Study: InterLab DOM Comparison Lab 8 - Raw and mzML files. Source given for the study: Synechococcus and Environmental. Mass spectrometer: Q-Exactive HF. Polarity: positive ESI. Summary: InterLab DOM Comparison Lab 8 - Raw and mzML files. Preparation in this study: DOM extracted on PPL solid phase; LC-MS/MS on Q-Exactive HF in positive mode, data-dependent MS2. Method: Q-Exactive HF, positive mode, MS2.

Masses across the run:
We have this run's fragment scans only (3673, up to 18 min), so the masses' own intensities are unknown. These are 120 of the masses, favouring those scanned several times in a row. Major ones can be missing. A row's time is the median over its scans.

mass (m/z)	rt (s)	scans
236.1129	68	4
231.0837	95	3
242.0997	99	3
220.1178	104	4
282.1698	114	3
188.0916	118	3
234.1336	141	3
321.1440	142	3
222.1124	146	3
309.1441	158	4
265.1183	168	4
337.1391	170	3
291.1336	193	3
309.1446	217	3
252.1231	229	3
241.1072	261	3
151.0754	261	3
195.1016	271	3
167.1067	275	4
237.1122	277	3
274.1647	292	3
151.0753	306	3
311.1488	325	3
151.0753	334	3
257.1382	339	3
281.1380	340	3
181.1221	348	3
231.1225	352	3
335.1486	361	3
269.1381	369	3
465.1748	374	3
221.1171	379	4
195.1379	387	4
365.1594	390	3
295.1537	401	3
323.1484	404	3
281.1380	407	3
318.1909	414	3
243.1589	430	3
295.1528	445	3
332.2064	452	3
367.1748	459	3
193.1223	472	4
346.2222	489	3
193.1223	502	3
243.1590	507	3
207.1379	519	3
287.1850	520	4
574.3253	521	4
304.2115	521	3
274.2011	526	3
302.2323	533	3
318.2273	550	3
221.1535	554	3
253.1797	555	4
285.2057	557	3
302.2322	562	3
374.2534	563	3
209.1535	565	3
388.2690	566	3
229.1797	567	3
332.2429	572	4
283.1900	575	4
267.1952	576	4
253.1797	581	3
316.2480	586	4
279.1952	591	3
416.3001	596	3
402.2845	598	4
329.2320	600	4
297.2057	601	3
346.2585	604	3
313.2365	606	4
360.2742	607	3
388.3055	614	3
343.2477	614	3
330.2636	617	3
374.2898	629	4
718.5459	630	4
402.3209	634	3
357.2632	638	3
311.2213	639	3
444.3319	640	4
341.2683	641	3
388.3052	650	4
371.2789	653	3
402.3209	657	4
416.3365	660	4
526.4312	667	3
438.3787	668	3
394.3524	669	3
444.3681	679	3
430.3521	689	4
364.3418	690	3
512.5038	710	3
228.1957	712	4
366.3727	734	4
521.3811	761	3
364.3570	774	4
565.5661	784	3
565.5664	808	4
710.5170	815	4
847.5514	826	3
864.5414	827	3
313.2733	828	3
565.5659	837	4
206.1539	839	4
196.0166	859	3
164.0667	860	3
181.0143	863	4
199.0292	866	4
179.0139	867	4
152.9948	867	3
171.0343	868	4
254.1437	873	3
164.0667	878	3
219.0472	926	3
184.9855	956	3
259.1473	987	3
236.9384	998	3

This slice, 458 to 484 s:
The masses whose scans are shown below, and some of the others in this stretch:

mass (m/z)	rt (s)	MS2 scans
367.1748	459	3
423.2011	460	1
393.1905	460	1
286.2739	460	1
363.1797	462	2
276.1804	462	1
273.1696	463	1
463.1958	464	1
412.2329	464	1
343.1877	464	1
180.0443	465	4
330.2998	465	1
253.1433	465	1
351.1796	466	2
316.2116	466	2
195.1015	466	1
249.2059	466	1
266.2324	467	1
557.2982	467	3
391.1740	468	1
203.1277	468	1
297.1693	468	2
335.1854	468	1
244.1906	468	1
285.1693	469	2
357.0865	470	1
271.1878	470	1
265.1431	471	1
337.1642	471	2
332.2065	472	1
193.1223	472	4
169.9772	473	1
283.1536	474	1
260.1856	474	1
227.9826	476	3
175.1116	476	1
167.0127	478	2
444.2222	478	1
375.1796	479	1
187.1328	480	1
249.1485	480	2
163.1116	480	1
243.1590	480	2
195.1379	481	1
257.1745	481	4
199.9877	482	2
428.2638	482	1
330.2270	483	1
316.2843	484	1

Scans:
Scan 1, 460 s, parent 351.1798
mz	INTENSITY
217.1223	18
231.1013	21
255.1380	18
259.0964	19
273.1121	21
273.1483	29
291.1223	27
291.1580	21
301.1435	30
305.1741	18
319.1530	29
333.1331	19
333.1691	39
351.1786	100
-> Mass differences fit H2O to 333.1691, CH2O2 to 305.1741.

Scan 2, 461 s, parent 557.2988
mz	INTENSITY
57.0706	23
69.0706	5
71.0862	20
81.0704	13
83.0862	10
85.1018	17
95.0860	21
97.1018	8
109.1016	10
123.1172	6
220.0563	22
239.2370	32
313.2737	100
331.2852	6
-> Probably SQMG 16:0, C25H48O11S, as [M+H]+.
Peak formulas, by exact mass: 57.0706 C4H9+; 69.0706 C5H9+; 71.0862 C5H11+; 81.0704 C6H9+; 83.0862 C6H11+; 85.1018 C6H13+; 95.0860 C7H11+; 97.1018 C7H13+; 109.1016 C8H13+; 123.1172 C9H15+; 220.0563 C12H12O2S+•; 239.2370 C16H31O+; 313.2737 C19H37O3+; 331.2852 C19H39O4+

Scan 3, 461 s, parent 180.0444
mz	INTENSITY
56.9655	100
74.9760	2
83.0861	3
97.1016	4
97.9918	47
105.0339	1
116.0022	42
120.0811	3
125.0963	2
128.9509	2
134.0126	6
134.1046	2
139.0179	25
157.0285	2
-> Reads as calcium adduct ion (CaC6H10N3O+).

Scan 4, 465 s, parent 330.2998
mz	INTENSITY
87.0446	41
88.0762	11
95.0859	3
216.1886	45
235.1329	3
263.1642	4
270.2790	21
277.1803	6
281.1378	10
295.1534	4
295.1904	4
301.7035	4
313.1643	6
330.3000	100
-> Best ion formula, uncertain: C19H40NO3+.
Peak formulas, by exact mass: 87.0446 C4H7O2+; 88.0762 C4H10NO+; 95.0859 C7H11+; 216.1886 C16H24+•; 270.2790 C17H36NO+ (loss of C2H4O2); 330.3000 C19H40NO3+ (precursor)

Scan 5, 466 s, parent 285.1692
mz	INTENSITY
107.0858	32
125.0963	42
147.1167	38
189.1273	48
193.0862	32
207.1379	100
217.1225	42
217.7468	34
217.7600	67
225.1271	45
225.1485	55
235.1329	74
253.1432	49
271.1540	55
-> Ion C15H25O5+, likely [M+H]+ of C15H24O5; structure open.
Peak formulas, by exact mass: 107.0858 C8H11+ (loss of C7H14O5); 125.0963 C8H13O+ (loss of C7H12O4); 147.1167 C11H15+ (loss of C4H10O5); 189.1273 C13H17O+; 207.1379 C13H19O2+ (loss of C2H6O3); 217.1225 C14H17O2+; 225.1485 C13H21O3+ (loss of C2H4O2); 235.1329 C14H19O3+; 253.1432 C14H21O4+ (loss of CH4O); 271.1540 C14H23O5+ (loss of CH2)
Structure candidates for C15H24O5 [M+H]+, most likely first: Dihydroartemisinin, CC1CCC2C(C)C(O)OC3OC4(C)CCC1C32OO4: 0.09; CC1CCC2C(C)CCC3C(C)C(=O)OC(O1)C23OO: 0.03; other: 0.88

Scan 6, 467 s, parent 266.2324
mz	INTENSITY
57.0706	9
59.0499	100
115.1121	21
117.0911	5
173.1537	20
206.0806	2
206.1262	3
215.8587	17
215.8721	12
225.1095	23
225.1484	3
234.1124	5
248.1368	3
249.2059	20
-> Tentatively Tri(propylene glycol) butyl ether, CCCCOCC(C)OCC(C)OCC(C)O or a related isomer (C13H28O4, [M+NH4]+). Class: Organooxygen compounds.
Peak formulas, by exact mass: 57.0706 C4H9+; 59.0499 C3H7O+; 115.1121 C7H15O+; 117.0911 C6H13O2+; 173.1537 C10H21O2+; 249.2059 C13H29O4+ (loss of NH3)
Structure candidates for C13H28O4 [M+NH4]+, most likely first: Tri(propylene glycol) butyl ether, CCCCOCC(C)OCC(C)OCC(C)O: 0.36; 3-[3-(3-butoxypropoxy)propoxy]propan-1-ol, CCCCOCCCOCCCOCCCO: 0.14; other: 0.50

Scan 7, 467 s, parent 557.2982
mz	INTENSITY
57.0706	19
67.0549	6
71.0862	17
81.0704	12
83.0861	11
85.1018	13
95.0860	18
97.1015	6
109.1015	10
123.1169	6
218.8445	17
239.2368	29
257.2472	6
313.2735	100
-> Probably SQMG 16:0, C25H48O11S, as [M+H]+.
Peak formulas, by exact mass: 57.0706 C4H9+; 67.0549 C5H7+; 71.0862 C5H11+; 81.0704 C6H9+; 83.0861 C6H11+; 85.1018 C6H13+; 95.0860 C7H11+; 97.1015 C7H13+; 109.1015 C8H13+; 123.1169 C9H15+; 239.2368 C16H31O+; 257.2472 C16H33O2+; 313.2735 C19H37O3+

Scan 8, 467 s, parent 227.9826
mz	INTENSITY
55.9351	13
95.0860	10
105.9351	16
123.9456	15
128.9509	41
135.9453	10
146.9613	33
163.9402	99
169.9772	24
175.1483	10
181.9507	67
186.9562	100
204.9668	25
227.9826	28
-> Reads as inorganic or metal-containing ion.

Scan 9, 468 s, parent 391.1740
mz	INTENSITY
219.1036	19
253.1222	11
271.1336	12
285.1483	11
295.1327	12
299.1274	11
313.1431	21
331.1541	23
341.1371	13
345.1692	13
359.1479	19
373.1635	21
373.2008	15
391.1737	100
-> Best ion formula, uncertain: C21H27O7+.
Peak formulas, by exact mass: 253.1222 C17H17O2+ (loss of C4H10O5); 271.1336 C17H19O3+ (loss of C4H8O4); 285.1483 C18H21O3+ (loss of C3H6O4); 295.1327 C19H19O3+; 313.1431 C19H21O4+ (loss of C2H6O3); 331.1541 C19H23O5+ (loss of C2H4O2); 391.1737 C21H27O7+ (precursor)
Structure candidates for C21H26O7 [M+H]+, most likely first: Salvinorin B, COC(=O)C1CC(O)C(=O)C2C1(C)CCC1C(=O)OC(c3ccoc3)CC12C: 0.10; other: 0.90

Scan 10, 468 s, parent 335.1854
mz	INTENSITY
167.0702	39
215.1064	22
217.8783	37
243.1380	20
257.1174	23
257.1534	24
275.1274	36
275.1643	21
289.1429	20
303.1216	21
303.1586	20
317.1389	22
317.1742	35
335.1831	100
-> Mass differences fit C2H4O2 to 275.1643.

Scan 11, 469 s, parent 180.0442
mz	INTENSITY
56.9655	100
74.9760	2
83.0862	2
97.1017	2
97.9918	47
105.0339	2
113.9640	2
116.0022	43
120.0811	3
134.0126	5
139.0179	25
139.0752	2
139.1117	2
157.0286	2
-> Reads as calcium adduct ion (CaC6H10N3O+).

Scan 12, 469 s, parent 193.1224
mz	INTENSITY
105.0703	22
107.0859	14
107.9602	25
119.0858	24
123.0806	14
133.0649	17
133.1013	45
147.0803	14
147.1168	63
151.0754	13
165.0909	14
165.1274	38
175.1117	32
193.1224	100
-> The ion is C12H17O2+.
Peak formulas, by exact mass: 105.0703 C8H9+ (loss of C4H8O2); 107.0859 C8H11+ (loss of C4H6O2); 119.0858 C9H11+ (loss of C3H6O2); 123.0806 C8H11O+ (loss of C4H6O); 133.0649 C9H9O+ (loss of C3H8O); 133.1013 C10H13+ (loss of C2H4O2); 147.0803 C10H11O+ (loss of C2H6O); 147.1168 C11H15+ (loss of CH2O2); 151.0754 C9H11O2+ (loss of C3H6); 165.0909 C10H13O2+ (loss of C2H4); 165.1274 C11H17O+ (loss of CO); 175.1117 C12H15O+ (loss of H2O); 193.1224 C12H17O2+ (precursor)

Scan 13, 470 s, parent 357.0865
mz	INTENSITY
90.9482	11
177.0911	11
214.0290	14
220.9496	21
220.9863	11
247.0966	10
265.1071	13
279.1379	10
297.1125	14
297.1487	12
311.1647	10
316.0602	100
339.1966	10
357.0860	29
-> Reads as calcium adduct ion (CaC11H24NO7Cl+).

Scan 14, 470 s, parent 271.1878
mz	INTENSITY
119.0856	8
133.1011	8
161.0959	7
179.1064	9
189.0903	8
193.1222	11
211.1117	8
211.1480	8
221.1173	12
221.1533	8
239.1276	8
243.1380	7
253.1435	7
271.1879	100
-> Comes out with scan 6, and the two masses fit one molecule, C13H28O4, as [M+NH4]+ there and [M+Na]+ here. The ion is then C13H28NaO4+.

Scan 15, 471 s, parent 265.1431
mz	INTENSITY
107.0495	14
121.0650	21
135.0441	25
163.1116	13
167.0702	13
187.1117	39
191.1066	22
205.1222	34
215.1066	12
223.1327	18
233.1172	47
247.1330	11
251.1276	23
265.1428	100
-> The ion is C15H21O4+.
Peak formulas, by exact mass: 107.0495 C7H7O+ (loss of C8H14O3); 121.0650 C8H9O+ (loss of C7H12O3); 135.0441 C8H7O2+ (loss of C7H14O2); 163.1116 C11H15O+ (loss of C4H6O3); 167.0702 C9H11O3+ (loss of C6H10O); 187.1117 C13H15O+ (loss of C2H6O3); 191.1066 C12H15O2+ (loss of C3H6O2); 205.1222 C13H17O2+ (loss of C2H4O2); 215.1066 C14H15O2+; 223.1327 C13H19O3+ (loss of C2H2O); 233.1172 C14H17O3+ (loss of CH4O); 247.1330 C15H19O3+ (loss of H2O); 251.1276 C14H19O4+ (loss of CH2); 265.1428 C15H21O4+ (precursor)

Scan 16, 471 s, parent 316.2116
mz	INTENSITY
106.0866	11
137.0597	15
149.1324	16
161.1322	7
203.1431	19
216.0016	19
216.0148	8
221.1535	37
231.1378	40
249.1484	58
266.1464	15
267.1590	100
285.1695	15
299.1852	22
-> The ion is C16H30NO5+.
Peak formulas, by exact mass: 137.0597 C8H9O2+; 149.1324 C11H17+ (loss of C5H13NO5); 161.1322 C12H17+; 203.1431 C14H19O+; 221.1535 C14H21O2+; 231.1378 C15H19O2+; 249.1484 C15H21O3+; 267.1590 C15H23O4+; 285.1695 C15H25O5+ (loss of CH5N); 299.1852 C16H27O5+ (loss of NH3)

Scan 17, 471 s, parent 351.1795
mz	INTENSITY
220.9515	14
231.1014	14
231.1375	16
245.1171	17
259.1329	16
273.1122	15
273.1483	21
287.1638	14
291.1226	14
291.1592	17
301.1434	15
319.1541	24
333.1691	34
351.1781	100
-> Mass differences fit H2O to 333.1691, CH4O to 319.1541, C2H4O2 to 291.1592, CH2O2 + H2O to 287.1638.

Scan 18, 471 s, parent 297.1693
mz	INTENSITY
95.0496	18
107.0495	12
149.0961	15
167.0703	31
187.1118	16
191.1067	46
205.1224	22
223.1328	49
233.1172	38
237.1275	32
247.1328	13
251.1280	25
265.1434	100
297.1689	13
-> Ion C16H25O5+, likely [M+H]+ of C16H24O5; structure open.
Peak formulas, by exact mass: 95.0496 C6H7O+; 107.0495 C7H7O+ (loss of C9H18O4); 149.0961 C10H13O+ (loss of C6H12O4); 167.0703 C9H11O3+ (loss of C7H14O2); 187.1118 C13H15O+; 191.1067 C12H15O2+ (loss of C4H10O3); 205.1224 C13H17O2+ (loss of C3H8O3); 223.1328 C13H19O3+ (loss of C3H6O2); 233.1172 C14H17O3+; 247.1328 C15H19O3+; 251.1280 C14H19O4+ (loss of C2H6O); 265.1434 C15H21O4+ (loss of CH4O); 297.1689 C16H25O5+ (precursor)

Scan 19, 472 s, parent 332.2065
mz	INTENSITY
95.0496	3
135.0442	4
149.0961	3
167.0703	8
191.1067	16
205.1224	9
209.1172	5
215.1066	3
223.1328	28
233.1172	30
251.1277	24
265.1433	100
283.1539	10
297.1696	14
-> The ion is C16H30NO6+.
Peak formulas, by exact mass: 167.0703 C9H11O3+; 205.1224 C13H17O2+; 223.1328 C13H19O3+; 233.1172 C14H17O3+; 251.1277 C14H19O4+; 265.1433 C15H21O4+; 283.1539 C15H23O5+; 297.1696 C16H25O5+ (loss of H2O + NH3)

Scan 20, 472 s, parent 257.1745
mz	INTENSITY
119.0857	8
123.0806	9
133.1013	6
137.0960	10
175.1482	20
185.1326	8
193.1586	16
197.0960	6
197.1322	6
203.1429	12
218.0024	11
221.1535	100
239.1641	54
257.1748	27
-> The ion is C14H25O4+. Another ion of the same compound would help confirm this.
Peak formulas, by exact mass: 119.0857 C9H11+; 123.0806 C8H11O+ (loss of C6H14O3); 133.1013 C10H13+; 137.0960 C9H13O+ (loss of C5H12O3); 175.1482 C13H19+; 185.1326 C14H17+; 193.1586 C13H21O+ (loss of CH2O2 + H2O); 203.1429 C14H19O+ (loss of 3 H2O); 221.1535 C14H21O2+ (loss of 2 H2O); 239.1641 C14H23O3+ (loss of H2O); 257.1748 C14H25O4+ (precursor)

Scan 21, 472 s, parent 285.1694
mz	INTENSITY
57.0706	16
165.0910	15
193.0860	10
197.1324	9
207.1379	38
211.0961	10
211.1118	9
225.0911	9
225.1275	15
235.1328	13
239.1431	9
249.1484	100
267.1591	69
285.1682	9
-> The ion is C15H25O5+.
Peak formulas, by exact mass: 57.0706 C4H9+; 165.0910 C10H13O2+ (loss of C5H12O3); 207.1379 C13H19O2+ (loss of C2H6O3); 211.0961 C11H15O4+ (loss of C4H10O); 235.1328 C14H19O3+; 249.1484 C15H21O3+ (loss of 2 H2O); 267.1591 C15H23O4+ (loss of H2O); 285.1682 C15H25O5+ (precursor)

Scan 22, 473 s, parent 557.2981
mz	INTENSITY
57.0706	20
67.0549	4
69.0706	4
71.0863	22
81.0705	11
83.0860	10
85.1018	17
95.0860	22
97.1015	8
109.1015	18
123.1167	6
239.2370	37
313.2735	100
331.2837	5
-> Probably SQMG 16:0, C25H48O11S, as [M+H]+.
Peak formulas, by exact mass: 57.0706 C4H9+; 67.0549 C5H7+; 69.0706 C5H9+; 71.0863 C5H11+; 81.0705 C6H9+; 83.0860 C6H11+; 85.1018 C6H13+; 95.0860 C7H11+; 97.1015 C7H13+; 109.1015 C8H13+; 123.1167 C9H15+; 239.2370 C16H31O+; 313.2735 C19H37O3+

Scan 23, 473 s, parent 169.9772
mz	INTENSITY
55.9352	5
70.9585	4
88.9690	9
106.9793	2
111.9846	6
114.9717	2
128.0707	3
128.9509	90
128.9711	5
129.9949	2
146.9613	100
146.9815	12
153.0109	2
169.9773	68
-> Reads as inorganic or metal-containing ion.

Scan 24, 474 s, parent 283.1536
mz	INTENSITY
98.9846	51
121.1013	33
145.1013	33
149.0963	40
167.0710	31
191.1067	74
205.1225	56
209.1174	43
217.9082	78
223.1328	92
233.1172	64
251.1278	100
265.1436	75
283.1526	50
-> Ion C15H23O5+, likely [M+H]+ of C15H22O5; structure open.
Peak formulas, by exact mass: 121.1013 C9H13+ (loss of C6H10O5); 145.1013 C11H13+ (loss of C4H10O5); 149.0963 C10H13O+ (loss of C5H10O4); 167.0710 C9H11O3+ (loss of C6H12O2); 191.1067 C12H15O2+ (loss of C3H8O3); 205.1225 C13H17O2+ (loss of C2H6O3); 209.1174 C12H17O3+ (loss of C3H6O2); 223.1328 C13H19O3+ (loss of C2H4O2); 233.1172 C14H17O3+; 251.1278 C14H19O4+ (loss of CH4O); 265.1436 C15H21O4+ (loss of H2O); 283.1526 C15H23O5+ (precursor)

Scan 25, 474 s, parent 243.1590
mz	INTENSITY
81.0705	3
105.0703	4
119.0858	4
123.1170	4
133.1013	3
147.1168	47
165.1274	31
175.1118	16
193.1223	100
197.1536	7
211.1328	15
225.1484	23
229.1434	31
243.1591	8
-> The ion is C13H23O4+.
Peak formulas, by exact mass: 123.1170 C9H15+ (loss of C4H8O4); 147.1168 C11H15+; 165.1274 C11H17O+ (loss of C2H6O3); 175.1118 C12H15O+; 193.1223 C12H17O2+; 197.1536 C12H21O2+ (loss of CH2O2); 211.1328 C12H19O3+ (loss of CH4O); 225.1484 C13H21O3+ (loss of H2O); 229.1434 C12H21O4+ (loss of CH2); 243.1591 C13H23O4+ (precursor)

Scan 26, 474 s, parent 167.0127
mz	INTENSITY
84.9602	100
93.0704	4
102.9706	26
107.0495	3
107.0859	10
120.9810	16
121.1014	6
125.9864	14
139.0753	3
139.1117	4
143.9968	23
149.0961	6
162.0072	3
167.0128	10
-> Reads as inorganic or metal-containing ion.

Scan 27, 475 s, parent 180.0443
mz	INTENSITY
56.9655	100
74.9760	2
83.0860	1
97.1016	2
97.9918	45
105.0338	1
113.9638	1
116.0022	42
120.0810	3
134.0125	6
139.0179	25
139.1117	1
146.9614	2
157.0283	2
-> Reads as calcium adduct ion (CaC6H10N3O+).

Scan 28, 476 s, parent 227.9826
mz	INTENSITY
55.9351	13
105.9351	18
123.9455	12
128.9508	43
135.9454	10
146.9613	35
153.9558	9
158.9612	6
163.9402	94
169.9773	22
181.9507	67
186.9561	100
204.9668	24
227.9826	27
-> Reads as inorganic or metal-containing ion.

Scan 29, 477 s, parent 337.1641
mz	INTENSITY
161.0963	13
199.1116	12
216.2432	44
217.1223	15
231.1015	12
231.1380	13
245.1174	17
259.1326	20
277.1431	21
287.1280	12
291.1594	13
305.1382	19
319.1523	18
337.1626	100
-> Mass differences fit CH4O to 305.1382, CH2O2 to 291.1594, C2H4O2 to 277.1431.

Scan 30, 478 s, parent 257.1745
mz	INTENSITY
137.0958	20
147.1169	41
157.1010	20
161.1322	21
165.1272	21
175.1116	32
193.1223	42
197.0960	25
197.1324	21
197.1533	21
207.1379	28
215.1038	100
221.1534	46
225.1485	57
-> Ion C14H25O4+, likely [M+H]+ of C14H24O4; structure open.
Peak formulas, by exact mass: 137.0958 C9H13O+ (loss of C5H12O3); 147.1169 C11H15+; 157.1010 C12H13+; 161.1322 C12H17+; 165.1272 C11H17O+ (loss of C3H8O3); 175.1116 C12H15O+; 193.1223 C12H17O2+; 197.1533 C12H21O2+ (loss of C2H4O2); 207.1379 C13H19O2+; 221.1534 C14H21O2+ (loss of 2 H2O); 225.1485 C13H21O3+ (loss of CH4O)

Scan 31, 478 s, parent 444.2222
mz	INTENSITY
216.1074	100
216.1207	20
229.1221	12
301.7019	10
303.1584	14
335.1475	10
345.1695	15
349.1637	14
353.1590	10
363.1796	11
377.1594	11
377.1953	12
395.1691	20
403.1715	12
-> Mass differences fit C3H9NO2 to 353.1590.

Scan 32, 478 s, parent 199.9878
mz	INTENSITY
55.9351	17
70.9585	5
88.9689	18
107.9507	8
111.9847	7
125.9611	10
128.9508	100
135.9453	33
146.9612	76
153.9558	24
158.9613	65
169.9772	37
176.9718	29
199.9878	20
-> Reads as inorganic or metal-containing ion.

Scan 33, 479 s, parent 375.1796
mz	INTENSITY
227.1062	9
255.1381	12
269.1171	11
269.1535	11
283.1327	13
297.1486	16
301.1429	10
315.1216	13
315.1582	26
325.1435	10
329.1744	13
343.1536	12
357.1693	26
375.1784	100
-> Mass differences fit H2O to 357.1693, CH4O to 343.1536, CH2O2 to 329.1744.

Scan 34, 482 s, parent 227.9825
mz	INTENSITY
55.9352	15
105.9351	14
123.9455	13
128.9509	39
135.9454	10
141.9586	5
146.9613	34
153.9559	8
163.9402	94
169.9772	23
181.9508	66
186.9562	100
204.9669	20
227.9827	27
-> Reads as inorganic or metal-containing ion.

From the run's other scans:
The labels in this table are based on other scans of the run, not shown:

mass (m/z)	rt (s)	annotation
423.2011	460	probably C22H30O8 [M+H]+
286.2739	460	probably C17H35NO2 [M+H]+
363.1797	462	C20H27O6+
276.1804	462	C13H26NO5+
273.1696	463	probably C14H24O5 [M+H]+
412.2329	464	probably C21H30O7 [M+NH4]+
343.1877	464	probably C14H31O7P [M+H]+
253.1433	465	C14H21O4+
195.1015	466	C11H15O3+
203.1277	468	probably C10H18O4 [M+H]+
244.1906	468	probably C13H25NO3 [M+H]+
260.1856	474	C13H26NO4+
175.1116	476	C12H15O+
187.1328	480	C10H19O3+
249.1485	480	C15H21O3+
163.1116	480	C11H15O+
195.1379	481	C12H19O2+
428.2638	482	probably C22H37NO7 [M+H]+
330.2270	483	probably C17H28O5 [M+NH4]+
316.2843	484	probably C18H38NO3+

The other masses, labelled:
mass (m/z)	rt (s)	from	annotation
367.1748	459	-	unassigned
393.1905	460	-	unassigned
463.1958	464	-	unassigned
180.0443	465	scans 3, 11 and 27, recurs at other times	probably a calcium adduct ion (perhaps background, or a peak's tail)
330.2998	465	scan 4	tentatively C19H40NO3+
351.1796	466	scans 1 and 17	unassigned
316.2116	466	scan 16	C16H30NO5+
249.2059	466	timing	probably [M+H]+ of the molecule that gives 266.2324 (tentatively Tri(propylene glycol) butyl ether or an isomer), usually a lab contaminant
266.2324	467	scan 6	tentatively Tri(propylene glycol) butyl ether or an isomer, C13H28O4 [M+NH4]+, usually a lab contaminant
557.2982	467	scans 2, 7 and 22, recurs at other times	likely SQMG 16:0, C25H48O11S [M+H]+ (perhaps background, or a peak's tail)
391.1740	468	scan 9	tentatively C21H27O7+
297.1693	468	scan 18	probably C16H24O5 [M+H]+
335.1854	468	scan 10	unassigned
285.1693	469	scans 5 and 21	probably C15H24O5 [M+H]+
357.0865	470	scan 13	probably a calcium adduct ion
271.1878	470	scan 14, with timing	probably [M+Na]+ of the molecule that gives 266.2324 (tentatively Tri(propylene glycol) butyl ether or an isomer), usually a lab contaminant
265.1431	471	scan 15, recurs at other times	C15H21O4+ (perhaps background, or a peak's tail)
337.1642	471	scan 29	unassigned
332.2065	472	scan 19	C16H30NO6+
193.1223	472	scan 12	C12H17O2+
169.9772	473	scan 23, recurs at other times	probably an inorganic or metal-containing ion (perhaps background, or a peak's tail)
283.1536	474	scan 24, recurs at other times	probably C15H22O5 [M+H]+ (perhaps background, or a peak's tail)
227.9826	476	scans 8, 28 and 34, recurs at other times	probably an inorganic or metal-containing ion (perhaps background, or a peak's tail)
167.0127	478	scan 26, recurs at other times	probably an inorganic or metal-containing ion (perhaps background, or a peak's tail)
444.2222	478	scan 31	unassigned
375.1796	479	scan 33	unassigned
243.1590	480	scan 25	C13H23O4+
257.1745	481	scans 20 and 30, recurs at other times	probably C14H24O4 [M+H]+ (perhaps background, or a peak's tail)
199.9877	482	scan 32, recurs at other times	probably an inorganic or metal-containing ion (perhaps background, or a peak's tail)

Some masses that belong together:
- At 467 s, 3 masses probably come from one molecule, tentatively Tri(propylene glycol) butyl ether or an isomer (C13H28O4), usually a lab contaminant: 266.2324 [M+NH4]+, 249.2059 [M+H]+ and 271.1878 [M+Na]+.